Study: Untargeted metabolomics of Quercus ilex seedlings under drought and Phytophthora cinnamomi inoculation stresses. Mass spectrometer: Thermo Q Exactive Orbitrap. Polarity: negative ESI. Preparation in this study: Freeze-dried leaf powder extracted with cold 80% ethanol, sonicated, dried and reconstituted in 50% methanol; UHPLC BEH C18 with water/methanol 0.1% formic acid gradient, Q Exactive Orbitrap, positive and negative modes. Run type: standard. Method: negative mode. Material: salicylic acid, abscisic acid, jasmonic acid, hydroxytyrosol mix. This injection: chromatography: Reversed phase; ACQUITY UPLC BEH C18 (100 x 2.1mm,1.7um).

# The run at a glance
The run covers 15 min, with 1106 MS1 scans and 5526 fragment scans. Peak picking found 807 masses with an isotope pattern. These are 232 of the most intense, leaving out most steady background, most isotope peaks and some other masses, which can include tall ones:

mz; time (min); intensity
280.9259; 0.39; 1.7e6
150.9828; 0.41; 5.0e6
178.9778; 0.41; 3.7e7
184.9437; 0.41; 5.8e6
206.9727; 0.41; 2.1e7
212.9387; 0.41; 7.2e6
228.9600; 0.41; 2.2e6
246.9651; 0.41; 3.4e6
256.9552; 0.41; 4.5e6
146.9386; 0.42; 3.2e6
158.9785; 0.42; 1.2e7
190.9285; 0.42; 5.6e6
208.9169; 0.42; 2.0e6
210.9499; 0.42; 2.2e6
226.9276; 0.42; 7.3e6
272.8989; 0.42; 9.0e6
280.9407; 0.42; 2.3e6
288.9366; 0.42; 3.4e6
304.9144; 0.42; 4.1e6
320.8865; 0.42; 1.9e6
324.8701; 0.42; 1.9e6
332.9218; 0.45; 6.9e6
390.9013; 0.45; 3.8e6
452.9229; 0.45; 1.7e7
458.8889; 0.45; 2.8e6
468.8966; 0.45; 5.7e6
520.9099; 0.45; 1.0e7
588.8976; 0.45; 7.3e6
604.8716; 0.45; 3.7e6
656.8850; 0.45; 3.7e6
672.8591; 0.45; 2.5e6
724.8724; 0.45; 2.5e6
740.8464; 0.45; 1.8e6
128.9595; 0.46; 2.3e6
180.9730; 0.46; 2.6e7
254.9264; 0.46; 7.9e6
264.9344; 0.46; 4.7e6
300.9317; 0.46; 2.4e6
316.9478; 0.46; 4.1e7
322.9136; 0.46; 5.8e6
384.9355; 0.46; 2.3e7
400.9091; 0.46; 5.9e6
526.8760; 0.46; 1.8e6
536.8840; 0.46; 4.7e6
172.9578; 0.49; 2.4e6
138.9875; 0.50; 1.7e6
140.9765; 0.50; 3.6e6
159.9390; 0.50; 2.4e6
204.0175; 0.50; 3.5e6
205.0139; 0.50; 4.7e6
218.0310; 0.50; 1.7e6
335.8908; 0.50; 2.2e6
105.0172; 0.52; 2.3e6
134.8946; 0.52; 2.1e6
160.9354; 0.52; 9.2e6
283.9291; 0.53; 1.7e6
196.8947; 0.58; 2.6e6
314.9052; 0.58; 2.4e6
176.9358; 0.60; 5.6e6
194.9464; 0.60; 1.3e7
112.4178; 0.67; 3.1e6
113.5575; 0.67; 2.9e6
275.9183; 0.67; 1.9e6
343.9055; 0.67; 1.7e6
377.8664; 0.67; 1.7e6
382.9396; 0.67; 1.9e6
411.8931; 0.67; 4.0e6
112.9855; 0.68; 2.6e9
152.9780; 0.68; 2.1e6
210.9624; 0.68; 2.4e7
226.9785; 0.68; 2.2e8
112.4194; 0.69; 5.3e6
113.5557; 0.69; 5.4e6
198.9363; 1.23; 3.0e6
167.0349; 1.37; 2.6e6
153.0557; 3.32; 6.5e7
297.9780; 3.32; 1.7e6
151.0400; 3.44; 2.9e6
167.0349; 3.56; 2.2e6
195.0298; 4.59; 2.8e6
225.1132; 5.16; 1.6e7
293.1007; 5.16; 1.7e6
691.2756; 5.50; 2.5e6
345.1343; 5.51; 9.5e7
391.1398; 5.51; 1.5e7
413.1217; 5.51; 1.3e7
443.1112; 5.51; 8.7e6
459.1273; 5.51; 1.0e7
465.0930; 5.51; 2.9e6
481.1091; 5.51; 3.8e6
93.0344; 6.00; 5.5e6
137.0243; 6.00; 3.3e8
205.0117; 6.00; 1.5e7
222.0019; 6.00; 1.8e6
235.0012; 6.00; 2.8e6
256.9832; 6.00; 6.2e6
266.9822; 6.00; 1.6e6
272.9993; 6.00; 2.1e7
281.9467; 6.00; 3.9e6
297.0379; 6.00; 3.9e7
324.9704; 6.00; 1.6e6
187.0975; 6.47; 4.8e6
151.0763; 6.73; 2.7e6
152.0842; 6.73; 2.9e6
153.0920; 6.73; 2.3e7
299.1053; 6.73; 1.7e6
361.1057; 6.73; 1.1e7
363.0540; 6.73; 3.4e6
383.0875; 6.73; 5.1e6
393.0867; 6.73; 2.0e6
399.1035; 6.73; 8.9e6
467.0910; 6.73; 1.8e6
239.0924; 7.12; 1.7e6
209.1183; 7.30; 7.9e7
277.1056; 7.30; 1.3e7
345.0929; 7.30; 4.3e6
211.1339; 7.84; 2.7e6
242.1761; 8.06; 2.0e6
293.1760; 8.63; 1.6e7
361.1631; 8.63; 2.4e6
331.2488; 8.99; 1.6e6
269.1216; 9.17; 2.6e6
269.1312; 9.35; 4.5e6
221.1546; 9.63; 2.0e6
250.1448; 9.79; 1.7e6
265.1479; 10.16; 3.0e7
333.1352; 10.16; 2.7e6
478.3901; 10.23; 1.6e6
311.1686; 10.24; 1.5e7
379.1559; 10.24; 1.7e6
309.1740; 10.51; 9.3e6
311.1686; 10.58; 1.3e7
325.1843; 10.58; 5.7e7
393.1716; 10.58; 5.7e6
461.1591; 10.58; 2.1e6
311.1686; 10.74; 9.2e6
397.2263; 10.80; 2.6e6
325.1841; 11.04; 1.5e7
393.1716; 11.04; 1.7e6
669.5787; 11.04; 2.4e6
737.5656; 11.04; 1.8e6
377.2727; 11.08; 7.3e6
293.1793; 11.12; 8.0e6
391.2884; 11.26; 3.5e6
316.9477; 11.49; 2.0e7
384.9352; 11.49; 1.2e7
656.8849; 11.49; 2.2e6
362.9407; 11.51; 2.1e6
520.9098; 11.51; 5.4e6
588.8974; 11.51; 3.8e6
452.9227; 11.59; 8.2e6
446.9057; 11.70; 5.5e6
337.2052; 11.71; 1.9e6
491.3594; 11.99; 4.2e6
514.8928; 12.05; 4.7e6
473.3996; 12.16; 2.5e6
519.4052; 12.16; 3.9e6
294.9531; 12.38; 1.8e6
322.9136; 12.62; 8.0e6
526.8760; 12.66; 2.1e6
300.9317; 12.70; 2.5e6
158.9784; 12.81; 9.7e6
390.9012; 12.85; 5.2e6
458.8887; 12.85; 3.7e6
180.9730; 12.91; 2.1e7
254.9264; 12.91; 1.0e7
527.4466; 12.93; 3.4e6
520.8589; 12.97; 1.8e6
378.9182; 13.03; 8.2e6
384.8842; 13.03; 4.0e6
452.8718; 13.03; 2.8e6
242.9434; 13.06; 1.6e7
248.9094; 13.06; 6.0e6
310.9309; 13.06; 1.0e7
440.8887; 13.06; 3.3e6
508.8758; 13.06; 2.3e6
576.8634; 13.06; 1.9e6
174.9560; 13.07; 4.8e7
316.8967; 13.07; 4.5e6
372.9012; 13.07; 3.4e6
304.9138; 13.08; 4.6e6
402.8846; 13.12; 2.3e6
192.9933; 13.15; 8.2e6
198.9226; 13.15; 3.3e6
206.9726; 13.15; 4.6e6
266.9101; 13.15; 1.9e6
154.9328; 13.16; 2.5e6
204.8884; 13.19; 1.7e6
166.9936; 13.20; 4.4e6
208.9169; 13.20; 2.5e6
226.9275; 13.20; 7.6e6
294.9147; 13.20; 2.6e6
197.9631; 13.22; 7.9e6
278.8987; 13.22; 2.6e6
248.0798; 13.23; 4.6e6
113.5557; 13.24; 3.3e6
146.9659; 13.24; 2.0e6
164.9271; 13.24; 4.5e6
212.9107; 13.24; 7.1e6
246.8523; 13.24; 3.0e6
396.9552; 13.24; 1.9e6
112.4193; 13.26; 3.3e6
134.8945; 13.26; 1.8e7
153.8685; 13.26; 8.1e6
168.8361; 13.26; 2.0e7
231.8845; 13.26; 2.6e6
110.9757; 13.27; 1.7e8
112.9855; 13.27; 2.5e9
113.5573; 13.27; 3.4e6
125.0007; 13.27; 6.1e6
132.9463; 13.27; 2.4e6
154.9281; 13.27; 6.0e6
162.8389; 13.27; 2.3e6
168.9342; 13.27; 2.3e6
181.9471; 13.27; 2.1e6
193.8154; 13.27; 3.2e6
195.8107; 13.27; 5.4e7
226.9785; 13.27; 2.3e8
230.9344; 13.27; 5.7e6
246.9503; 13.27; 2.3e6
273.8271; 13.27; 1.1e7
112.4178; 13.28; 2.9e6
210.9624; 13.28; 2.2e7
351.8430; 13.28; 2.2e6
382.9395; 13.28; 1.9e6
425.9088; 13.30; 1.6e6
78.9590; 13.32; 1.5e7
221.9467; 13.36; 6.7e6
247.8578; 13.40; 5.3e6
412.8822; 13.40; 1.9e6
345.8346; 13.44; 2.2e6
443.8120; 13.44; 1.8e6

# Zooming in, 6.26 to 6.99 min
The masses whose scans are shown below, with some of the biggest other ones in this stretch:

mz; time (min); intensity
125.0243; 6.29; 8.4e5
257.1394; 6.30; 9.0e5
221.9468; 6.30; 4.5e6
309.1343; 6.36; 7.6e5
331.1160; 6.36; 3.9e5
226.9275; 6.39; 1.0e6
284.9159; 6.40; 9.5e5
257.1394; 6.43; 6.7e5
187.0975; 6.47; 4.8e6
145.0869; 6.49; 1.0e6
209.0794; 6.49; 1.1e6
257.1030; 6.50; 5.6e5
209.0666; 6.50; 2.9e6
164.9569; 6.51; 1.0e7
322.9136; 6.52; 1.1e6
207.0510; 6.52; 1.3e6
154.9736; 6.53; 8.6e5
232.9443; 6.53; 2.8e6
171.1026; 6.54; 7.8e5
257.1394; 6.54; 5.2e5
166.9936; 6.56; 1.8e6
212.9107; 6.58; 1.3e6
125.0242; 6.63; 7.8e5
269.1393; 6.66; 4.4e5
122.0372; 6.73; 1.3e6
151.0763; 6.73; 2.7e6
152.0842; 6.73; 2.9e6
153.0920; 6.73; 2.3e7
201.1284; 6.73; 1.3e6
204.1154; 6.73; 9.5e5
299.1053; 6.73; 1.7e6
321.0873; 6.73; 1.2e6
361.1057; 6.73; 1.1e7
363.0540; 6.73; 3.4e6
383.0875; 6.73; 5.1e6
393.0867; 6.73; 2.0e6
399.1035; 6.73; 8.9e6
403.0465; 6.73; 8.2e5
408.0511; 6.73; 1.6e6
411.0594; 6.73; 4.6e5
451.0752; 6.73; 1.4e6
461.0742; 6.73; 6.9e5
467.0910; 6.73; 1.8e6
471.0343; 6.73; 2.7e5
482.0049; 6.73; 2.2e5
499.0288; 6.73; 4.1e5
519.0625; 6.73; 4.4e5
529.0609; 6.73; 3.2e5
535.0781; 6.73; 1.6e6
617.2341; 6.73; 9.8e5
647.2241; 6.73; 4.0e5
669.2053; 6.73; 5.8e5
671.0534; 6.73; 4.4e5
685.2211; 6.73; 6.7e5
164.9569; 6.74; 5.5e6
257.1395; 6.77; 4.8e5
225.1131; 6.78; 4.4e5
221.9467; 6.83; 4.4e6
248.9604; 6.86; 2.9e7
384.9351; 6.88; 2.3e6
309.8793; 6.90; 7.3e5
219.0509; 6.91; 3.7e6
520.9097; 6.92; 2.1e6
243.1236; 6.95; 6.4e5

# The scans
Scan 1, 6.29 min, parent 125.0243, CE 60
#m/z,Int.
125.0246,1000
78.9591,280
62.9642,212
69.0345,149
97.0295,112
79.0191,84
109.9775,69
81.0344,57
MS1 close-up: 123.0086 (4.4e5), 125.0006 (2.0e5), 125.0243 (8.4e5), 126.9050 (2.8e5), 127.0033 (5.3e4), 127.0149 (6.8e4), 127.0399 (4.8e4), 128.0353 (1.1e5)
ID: Ion formula C6H5O3-; adduct and structure open.

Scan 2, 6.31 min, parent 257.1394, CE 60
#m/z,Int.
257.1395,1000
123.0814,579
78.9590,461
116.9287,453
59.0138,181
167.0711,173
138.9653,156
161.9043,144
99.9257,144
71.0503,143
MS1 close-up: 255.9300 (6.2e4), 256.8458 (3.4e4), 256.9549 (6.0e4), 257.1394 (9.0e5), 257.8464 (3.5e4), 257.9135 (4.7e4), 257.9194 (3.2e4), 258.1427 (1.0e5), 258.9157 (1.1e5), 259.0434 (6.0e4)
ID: Tentative composition C13H21O5-.

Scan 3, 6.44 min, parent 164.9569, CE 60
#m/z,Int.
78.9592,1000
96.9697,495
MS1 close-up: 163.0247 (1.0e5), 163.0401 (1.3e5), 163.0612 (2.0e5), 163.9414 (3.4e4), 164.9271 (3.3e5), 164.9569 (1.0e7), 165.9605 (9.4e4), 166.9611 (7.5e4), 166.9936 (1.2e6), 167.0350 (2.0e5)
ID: Tentatively dihydroxymethyl dihydrogen phosphate, O=P(O)(O)OC(O)O or a related isomer (CH5O6P, [M+Na-2H]-). Another ion of the same compound would help confirm this. Confidence 0.51.
Peak formulas, by exact mass:
  78.9592 = O3P-
  96.9697 = H2O4P-

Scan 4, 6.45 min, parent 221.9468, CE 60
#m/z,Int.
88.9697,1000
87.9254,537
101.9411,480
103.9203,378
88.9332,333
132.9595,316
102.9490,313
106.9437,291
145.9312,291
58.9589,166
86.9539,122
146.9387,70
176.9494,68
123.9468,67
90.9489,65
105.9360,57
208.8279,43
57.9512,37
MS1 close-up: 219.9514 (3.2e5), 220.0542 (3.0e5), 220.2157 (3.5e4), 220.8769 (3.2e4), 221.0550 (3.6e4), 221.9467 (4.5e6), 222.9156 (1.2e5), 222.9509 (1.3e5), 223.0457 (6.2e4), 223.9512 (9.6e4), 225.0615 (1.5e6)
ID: Reads as inorganic or metal-containing ion. Confidence 0.80.

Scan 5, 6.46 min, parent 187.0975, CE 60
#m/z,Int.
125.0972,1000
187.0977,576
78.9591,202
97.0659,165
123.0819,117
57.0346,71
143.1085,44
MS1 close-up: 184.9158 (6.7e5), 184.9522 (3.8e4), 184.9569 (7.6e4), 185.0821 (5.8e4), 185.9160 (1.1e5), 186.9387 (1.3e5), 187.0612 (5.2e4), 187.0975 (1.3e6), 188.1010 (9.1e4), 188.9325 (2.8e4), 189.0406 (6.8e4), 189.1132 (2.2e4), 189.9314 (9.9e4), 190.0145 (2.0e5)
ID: C9H16O4, seen as [M-H]-. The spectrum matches Azelaic acid, O=C(O)CCCCCCCC(=O)O (MSI level 2). In shorthand, FA 9:1;O2.
Peak formulas, by exact mass:
  57.0346 = C3H5O-
  97.0659 = C6H9O-
  123.0819 = C8H11O-
  125.0972 = C8H13O-
  143.1085 = C8H15O2-
  187.0977 = C9H15O4- (precursor)

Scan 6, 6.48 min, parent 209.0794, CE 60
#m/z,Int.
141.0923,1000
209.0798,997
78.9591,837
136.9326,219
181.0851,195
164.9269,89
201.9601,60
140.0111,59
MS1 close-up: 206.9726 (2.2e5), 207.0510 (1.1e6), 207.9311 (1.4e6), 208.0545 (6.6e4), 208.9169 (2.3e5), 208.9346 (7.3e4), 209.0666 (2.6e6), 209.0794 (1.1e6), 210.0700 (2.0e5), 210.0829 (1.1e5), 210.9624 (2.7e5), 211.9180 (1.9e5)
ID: Appears at about the same time as scan 5, and together they fit one molecule, C9H16O4, as [M-H]- there and [M+Na-2H]- here. [M+Na-2H]- of C9H16O4, probably Azelaic acid, O=C(O)CCCCCCCC(=O)O. Confidence 0.85. Likely class: Fatty Acyls. Another ion of the same compound would help confirm this. The spectrum may be mixed.
Peak formulas, by exact mass:
  141.0923 = C8H13O2- (*CCCCCCCC(=O)O)
  181.0851 = C8H14NaO3-
  209.0798 = C9H14NaO4- (precursor)

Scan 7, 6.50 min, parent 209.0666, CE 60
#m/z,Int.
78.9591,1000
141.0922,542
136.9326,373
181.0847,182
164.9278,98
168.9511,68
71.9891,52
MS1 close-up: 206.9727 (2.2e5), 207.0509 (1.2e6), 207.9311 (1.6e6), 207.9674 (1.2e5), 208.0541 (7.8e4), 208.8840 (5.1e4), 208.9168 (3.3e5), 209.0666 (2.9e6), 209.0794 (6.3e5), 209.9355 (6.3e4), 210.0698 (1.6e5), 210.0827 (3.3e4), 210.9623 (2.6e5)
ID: Tentative composition C7H13O7-. Some main peaks are unassigned, so the spectrum may be mixed.

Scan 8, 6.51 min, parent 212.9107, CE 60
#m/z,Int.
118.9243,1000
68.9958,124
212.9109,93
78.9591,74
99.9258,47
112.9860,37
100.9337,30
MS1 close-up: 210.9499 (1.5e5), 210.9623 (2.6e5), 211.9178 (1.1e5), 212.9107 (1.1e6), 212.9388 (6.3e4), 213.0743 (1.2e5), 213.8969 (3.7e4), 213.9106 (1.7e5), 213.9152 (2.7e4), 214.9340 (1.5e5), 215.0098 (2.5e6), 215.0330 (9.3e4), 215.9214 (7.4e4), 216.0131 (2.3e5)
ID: Reads as inorganic or metal-containing ion. Confidence 0.80.

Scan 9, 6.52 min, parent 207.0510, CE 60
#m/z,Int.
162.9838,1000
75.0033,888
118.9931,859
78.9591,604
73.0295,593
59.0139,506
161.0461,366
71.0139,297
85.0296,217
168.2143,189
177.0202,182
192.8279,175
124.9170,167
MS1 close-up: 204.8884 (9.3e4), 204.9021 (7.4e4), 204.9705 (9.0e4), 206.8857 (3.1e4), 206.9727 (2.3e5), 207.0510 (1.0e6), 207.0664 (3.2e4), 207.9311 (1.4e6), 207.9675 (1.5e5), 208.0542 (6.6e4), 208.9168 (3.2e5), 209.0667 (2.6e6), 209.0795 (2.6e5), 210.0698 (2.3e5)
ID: Ion formula C7H11O7-; adduct and structure open. Some main peaks are unassigned, so the spectrum may be mixed.

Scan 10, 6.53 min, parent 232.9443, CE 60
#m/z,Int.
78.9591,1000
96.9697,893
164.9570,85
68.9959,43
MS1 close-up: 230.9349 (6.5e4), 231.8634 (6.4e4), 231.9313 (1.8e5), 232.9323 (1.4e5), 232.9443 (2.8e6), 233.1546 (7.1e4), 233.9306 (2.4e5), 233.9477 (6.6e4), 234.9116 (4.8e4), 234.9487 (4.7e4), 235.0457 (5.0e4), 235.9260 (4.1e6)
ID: Reads as inorganic or metal-containing ion. Confidence 0.80.

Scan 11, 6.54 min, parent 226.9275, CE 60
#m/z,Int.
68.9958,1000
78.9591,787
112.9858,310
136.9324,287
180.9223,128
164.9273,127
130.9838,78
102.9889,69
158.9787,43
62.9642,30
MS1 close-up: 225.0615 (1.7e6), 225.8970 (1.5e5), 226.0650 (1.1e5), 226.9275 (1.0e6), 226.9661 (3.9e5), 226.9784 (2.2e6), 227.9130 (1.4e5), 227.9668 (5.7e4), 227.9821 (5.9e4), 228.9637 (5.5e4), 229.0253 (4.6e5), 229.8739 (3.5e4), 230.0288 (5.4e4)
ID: Reads as inorganic or metal-containing ion. Confidence 0.80. The spectrum may be mixed.

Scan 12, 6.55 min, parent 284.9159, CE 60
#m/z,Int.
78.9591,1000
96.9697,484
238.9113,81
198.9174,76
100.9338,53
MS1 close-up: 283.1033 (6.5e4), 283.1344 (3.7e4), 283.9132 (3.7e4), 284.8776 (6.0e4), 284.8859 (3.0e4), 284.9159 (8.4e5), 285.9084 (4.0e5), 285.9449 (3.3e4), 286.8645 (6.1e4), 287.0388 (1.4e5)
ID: Reads as inorganic or metal-containing ion. Confidence 0.80.

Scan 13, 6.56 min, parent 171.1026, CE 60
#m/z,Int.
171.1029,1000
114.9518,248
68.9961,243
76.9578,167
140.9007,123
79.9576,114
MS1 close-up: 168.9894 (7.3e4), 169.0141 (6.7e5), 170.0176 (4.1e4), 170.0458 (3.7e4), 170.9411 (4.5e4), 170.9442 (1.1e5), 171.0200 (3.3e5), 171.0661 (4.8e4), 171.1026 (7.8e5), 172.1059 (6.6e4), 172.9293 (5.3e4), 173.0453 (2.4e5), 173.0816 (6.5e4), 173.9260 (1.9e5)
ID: Tentative composition C9H15O3-.

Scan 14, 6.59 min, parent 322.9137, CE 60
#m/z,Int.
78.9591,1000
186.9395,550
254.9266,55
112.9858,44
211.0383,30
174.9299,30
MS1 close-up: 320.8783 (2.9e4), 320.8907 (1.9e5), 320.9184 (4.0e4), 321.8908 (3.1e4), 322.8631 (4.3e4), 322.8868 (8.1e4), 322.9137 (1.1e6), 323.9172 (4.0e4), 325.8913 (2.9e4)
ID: Reads as inorganic or metal-containing ion. Confidence 0.80.

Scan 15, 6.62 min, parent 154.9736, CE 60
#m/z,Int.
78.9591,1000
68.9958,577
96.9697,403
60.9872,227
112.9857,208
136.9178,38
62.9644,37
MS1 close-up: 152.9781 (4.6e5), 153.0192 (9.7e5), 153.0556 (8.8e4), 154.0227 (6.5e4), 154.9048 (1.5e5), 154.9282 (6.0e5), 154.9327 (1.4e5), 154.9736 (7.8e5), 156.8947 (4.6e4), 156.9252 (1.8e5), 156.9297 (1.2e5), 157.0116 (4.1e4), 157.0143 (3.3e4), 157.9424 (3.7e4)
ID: Reads as inorganic or metal-containing ion. Confidence 0.80. The spectrum may be mixed.

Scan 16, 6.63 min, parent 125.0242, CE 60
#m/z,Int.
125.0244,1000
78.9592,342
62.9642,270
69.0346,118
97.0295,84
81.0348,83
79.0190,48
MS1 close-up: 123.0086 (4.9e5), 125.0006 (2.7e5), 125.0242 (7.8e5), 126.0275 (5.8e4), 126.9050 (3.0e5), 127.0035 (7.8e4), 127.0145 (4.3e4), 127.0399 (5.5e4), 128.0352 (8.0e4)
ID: Ion formula C6H5O3-; adduct and structure open.

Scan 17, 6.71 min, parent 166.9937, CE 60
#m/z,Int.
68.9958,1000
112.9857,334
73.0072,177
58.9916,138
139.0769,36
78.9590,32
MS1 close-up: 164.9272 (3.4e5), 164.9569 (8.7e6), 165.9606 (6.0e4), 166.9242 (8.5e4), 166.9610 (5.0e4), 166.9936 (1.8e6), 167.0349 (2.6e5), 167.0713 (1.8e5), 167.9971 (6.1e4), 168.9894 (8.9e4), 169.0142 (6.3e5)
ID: [M-H]- of C3H2F6O, probably Hexafluoro-2-propanol, OC(C(F)(F)F)C(F)(F)F. Confidence 0.72.
Peak formulas, by exact mass:
  68.9958 = CF3-
Ranked candidates for C3H2F6O [M-H]-:
  Hexafluoro-2-propanol, OC(C(F)(F)F)C(F)(F)F: 72%
  something else: 28%

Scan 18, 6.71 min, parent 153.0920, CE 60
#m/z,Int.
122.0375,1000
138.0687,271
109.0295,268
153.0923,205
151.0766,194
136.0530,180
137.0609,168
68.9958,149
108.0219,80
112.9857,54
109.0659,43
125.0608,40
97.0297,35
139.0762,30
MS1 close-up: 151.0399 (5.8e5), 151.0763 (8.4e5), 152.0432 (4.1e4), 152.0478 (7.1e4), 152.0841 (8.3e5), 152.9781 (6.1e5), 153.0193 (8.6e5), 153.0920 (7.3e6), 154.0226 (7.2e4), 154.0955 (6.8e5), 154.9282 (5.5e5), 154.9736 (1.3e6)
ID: Ion formula C9H13O2-; adduct and structure open.

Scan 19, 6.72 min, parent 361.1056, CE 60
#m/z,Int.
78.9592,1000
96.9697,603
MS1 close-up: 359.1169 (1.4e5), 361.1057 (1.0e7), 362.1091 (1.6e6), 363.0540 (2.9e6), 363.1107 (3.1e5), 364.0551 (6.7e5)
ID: Likely formula C15H23O8P ([M-H]-, ion C15H22O8P-). Confidence 0.81.
Peak formulas, by exact mass:
  78.9592 = O3P-
  96.9697 = H2O4P-

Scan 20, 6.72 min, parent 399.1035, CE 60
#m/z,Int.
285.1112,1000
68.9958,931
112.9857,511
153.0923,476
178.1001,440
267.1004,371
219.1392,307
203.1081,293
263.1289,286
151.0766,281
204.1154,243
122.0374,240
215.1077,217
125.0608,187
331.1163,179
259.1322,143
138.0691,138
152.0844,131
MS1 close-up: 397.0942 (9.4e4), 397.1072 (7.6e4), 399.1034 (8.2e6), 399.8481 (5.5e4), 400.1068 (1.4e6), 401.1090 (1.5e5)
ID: No confident formula. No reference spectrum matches.

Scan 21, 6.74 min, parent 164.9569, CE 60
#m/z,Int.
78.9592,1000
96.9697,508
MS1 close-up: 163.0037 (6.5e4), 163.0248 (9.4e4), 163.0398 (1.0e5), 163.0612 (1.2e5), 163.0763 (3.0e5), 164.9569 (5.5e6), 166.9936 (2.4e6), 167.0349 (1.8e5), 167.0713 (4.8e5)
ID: [M+Na-2H]- of CH5O6P; best candidate, uncertain: dihydroxymethyl dihydrogen phosphate, O=P(O)(O)OC(O)O. Another ion of the same compound would help confirm this. Confidence 0.60.
Peak formulas, by exact mass:
  78.9592 = O3P-
  96.9697 = H2O4P-

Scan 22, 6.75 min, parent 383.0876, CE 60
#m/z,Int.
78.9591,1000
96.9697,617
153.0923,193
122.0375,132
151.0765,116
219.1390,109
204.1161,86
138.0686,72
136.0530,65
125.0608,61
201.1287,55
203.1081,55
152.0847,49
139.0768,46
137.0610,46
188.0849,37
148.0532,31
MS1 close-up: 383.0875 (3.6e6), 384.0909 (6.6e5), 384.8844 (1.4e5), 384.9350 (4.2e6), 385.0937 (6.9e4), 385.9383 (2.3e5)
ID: Elutes with scan 19, and together they fit one molecule, C15H23O8P, as [M-H]- there and [M+Na-2H]- here. That would make the ion C15H21NaO8P-.
Peak formulas, by exact mass:
  78.9591 = O3P-
  96.9697 = H2O4P-
  122.0375 = C7H6O2-•
  125.0608 = C7H9O2-
  137.0610 = C8H9O2-
  139.0768 = C8H11O2-
  151.0765 = C9H11O2-
  153.0923 = C9H13O2-
  201.1287 = C14H17O-
  203.1081 = C13H15O2-
  219.1390 = C14H19O2-

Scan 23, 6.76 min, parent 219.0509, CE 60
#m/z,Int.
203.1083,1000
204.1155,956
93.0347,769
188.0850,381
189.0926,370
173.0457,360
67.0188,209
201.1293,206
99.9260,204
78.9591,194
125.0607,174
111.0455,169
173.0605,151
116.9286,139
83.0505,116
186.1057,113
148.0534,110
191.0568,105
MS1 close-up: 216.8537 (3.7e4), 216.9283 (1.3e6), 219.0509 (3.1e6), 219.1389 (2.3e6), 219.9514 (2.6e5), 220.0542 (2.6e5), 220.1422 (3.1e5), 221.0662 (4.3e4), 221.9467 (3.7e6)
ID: Tentative composition C8H11O7-.

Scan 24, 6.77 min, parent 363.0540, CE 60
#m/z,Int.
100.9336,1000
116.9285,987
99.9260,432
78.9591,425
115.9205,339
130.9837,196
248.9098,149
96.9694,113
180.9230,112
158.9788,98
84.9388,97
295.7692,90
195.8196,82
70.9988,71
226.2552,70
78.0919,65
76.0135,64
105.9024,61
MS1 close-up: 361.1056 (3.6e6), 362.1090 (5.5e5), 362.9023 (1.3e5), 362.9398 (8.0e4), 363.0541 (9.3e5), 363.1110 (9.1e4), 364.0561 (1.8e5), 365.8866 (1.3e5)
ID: Reads as inorganic or metal-containing ion. Confidence 0.80.

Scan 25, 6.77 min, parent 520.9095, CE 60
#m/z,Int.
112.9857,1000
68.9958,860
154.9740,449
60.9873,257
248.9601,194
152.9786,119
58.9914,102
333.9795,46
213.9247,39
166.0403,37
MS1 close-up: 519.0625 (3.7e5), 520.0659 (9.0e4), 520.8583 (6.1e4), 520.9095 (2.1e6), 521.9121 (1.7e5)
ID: Reads as inorganic or metal-containing ion. Confidence 0.80.

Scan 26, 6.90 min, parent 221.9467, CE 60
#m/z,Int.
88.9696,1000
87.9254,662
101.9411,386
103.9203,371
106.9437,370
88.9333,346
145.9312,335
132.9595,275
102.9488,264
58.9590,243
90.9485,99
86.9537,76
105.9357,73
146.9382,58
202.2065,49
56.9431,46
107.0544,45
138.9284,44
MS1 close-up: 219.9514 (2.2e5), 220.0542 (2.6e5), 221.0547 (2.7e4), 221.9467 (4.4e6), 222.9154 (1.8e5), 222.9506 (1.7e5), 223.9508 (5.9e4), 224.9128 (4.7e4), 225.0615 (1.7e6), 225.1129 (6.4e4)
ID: Reads as inorganic or metal-containing ion. Confidence 0.80.

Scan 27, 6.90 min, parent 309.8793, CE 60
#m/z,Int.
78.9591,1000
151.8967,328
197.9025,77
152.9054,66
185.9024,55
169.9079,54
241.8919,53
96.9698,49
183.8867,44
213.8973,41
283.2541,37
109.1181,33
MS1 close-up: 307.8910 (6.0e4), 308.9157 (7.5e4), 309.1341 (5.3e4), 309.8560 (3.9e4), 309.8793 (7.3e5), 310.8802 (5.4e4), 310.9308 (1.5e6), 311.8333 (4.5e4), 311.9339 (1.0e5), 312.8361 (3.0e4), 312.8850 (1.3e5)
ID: Reads as inorganic or metal-containing ion. Confidence 0.80.

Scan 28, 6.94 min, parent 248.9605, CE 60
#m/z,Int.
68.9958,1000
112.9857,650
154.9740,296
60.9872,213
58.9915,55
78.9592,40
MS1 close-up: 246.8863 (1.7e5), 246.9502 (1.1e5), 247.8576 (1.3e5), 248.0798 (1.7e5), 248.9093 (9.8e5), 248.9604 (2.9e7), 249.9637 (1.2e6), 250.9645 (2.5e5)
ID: Reads as inorganic or metal-containing ion. Confidence 0.80.

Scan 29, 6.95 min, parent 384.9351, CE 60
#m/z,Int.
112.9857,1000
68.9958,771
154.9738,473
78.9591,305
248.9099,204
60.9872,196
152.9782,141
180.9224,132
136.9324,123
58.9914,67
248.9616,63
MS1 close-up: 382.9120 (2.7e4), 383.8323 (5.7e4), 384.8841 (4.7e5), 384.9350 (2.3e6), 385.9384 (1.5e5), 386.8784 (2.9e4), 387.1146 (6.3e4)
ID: Reads as inorganic or metal-containing ion. Confidence 0.80.

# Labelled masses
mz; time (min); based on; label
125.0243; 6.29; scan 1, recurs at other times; probably C6H5O3- (perhaps background, or a peak's tail)
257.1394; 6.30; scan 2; tentatively C13H21O5-
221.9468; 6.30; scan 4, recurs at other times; probably an inorganic or metal-containing ion (perhaps background, or a peak's tail)
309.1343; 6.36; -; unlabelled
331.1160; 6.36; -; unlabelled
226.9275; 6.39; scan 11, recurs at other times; probably an inorganic or metal-containing ion (perhaps background, or a peak's tail)
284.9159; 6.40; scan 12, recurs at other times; probably an inorganic or metal-containing ion (perhaps background, or a peak's tail)
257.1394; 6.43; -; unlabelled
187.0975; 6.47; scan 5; putatively Azelaic acid, C9H16O4 [M-H]-
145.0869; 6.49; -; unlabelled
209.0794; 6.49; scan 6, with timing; probably [M+Na-2H]- of the molecule that gives 187.0975 (putatively Azelaic acid)
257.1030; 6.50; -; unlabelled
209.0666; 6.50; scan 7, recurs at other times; tentatively C7H13O7- (the spectrum may be mixed) (perhaps background, or a peak's tail)
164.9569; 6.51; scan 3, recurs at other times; tentatively dihydroxymethyl dihydrogen phosphate or an isomer, CH5O6P [M+Na-2H]- (perhaps background, or a peak's tail)
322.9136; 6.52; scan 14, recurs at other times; probably an inorganic or metal-containing ion (perhaps background, or a peak's tail)
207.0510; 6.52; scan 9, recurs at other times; probably C7H11O7- (the spectrum may be mixed) (perhaps background, or a peak's tail)
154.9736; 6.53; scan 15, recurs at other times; probably an inorganic or metal-containing ion (perhaps background, or a peak's tail)
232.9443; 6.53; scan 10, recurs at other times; probably an inorganic or metal-containing ion (perhaps background, or a peak's tail)
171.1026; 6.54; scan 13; tentatively C9H15O3-
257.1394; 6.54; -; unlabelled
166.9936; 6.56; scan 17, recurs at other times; likely Hexafluoro-2-propanol, C3H2F6O [M-H]- (perhaps background, or a peak's tail)
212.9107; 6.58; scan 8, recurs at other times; probably an inorganic or metal-containing ion (perhaps background, or a peak's tail)
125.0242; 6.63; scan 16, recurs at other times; probably C6H5O3- (perhaps background, or a peak's tail)
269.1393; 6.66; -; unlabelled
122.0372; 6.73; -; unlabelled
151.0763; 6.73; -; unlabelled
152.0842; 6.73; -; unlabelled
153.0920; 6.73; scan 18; probably C9H13O2-
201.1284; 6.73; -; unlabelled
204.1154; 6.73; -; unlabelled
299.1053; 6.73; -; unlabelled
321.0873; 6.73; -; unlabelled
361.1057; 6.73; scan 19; probably C15H23O8P [M-H]-
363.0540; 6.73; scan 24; probably an inorganic or metal-containing ion
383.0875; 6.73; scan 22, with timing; probably [M+Na-2H]- of the molecule that gives 361.1057 (C15H23O8P)
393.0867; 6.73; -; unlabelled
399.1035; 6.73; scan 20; unlabelled
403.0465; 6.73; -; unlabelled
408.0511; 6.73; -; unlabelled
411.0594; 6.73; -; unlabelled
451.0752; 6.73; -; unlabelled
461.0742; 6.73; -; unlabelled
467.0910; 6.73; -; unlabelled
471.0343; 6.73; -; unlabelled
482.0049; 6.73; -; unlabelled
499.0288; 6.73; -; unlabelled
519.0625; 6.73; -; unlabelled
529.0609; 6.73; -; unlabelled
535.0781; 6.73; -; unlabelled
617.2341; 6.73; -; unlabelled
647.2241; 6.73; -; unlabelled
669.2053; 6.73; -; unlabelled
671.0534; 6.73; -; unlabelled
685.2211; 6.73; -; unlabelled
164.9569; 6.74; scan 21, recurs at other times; tentatively dihydroxymethyl dihydrogen phosphate, CH5O6P [M+Na-2H]- (perhaps background, or a peak's tail)
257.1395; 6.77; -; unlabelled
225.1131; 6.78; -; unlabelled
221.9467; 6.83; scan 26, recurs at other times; probably an inorganic or metal-containing ion (perhaps background, or a peak's tail)
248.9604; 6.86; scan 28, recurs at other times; probably an inorganic or metal-containing ion (perhaps background, or a peak's tail)
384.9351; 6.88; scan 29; probably an inorganic or metal-containing ion
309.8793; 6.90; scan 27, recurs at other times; probably an inorganic or metal-containing ion (perhaps background, or a peak's tail)
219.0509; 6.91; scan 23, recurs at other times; tentatively C8H11O7- (perhaps background, or a peak's tail)
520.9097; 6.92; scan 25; probably an inorganic or metal-containing ion
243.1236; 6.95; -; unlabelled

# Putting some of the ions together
- At 6.47 min, 2 masses probably come from one molecule, putatively Azelaic acid (C9H16O4): 187.0975 [M-H]- and 209.0794 [M+Na-2H]-.
- At 6.73 min, 2 masses probably come from one molecule, C15H23O8P: 361.1057 [M-H]- and 383.0875 [M+Na-2H]-.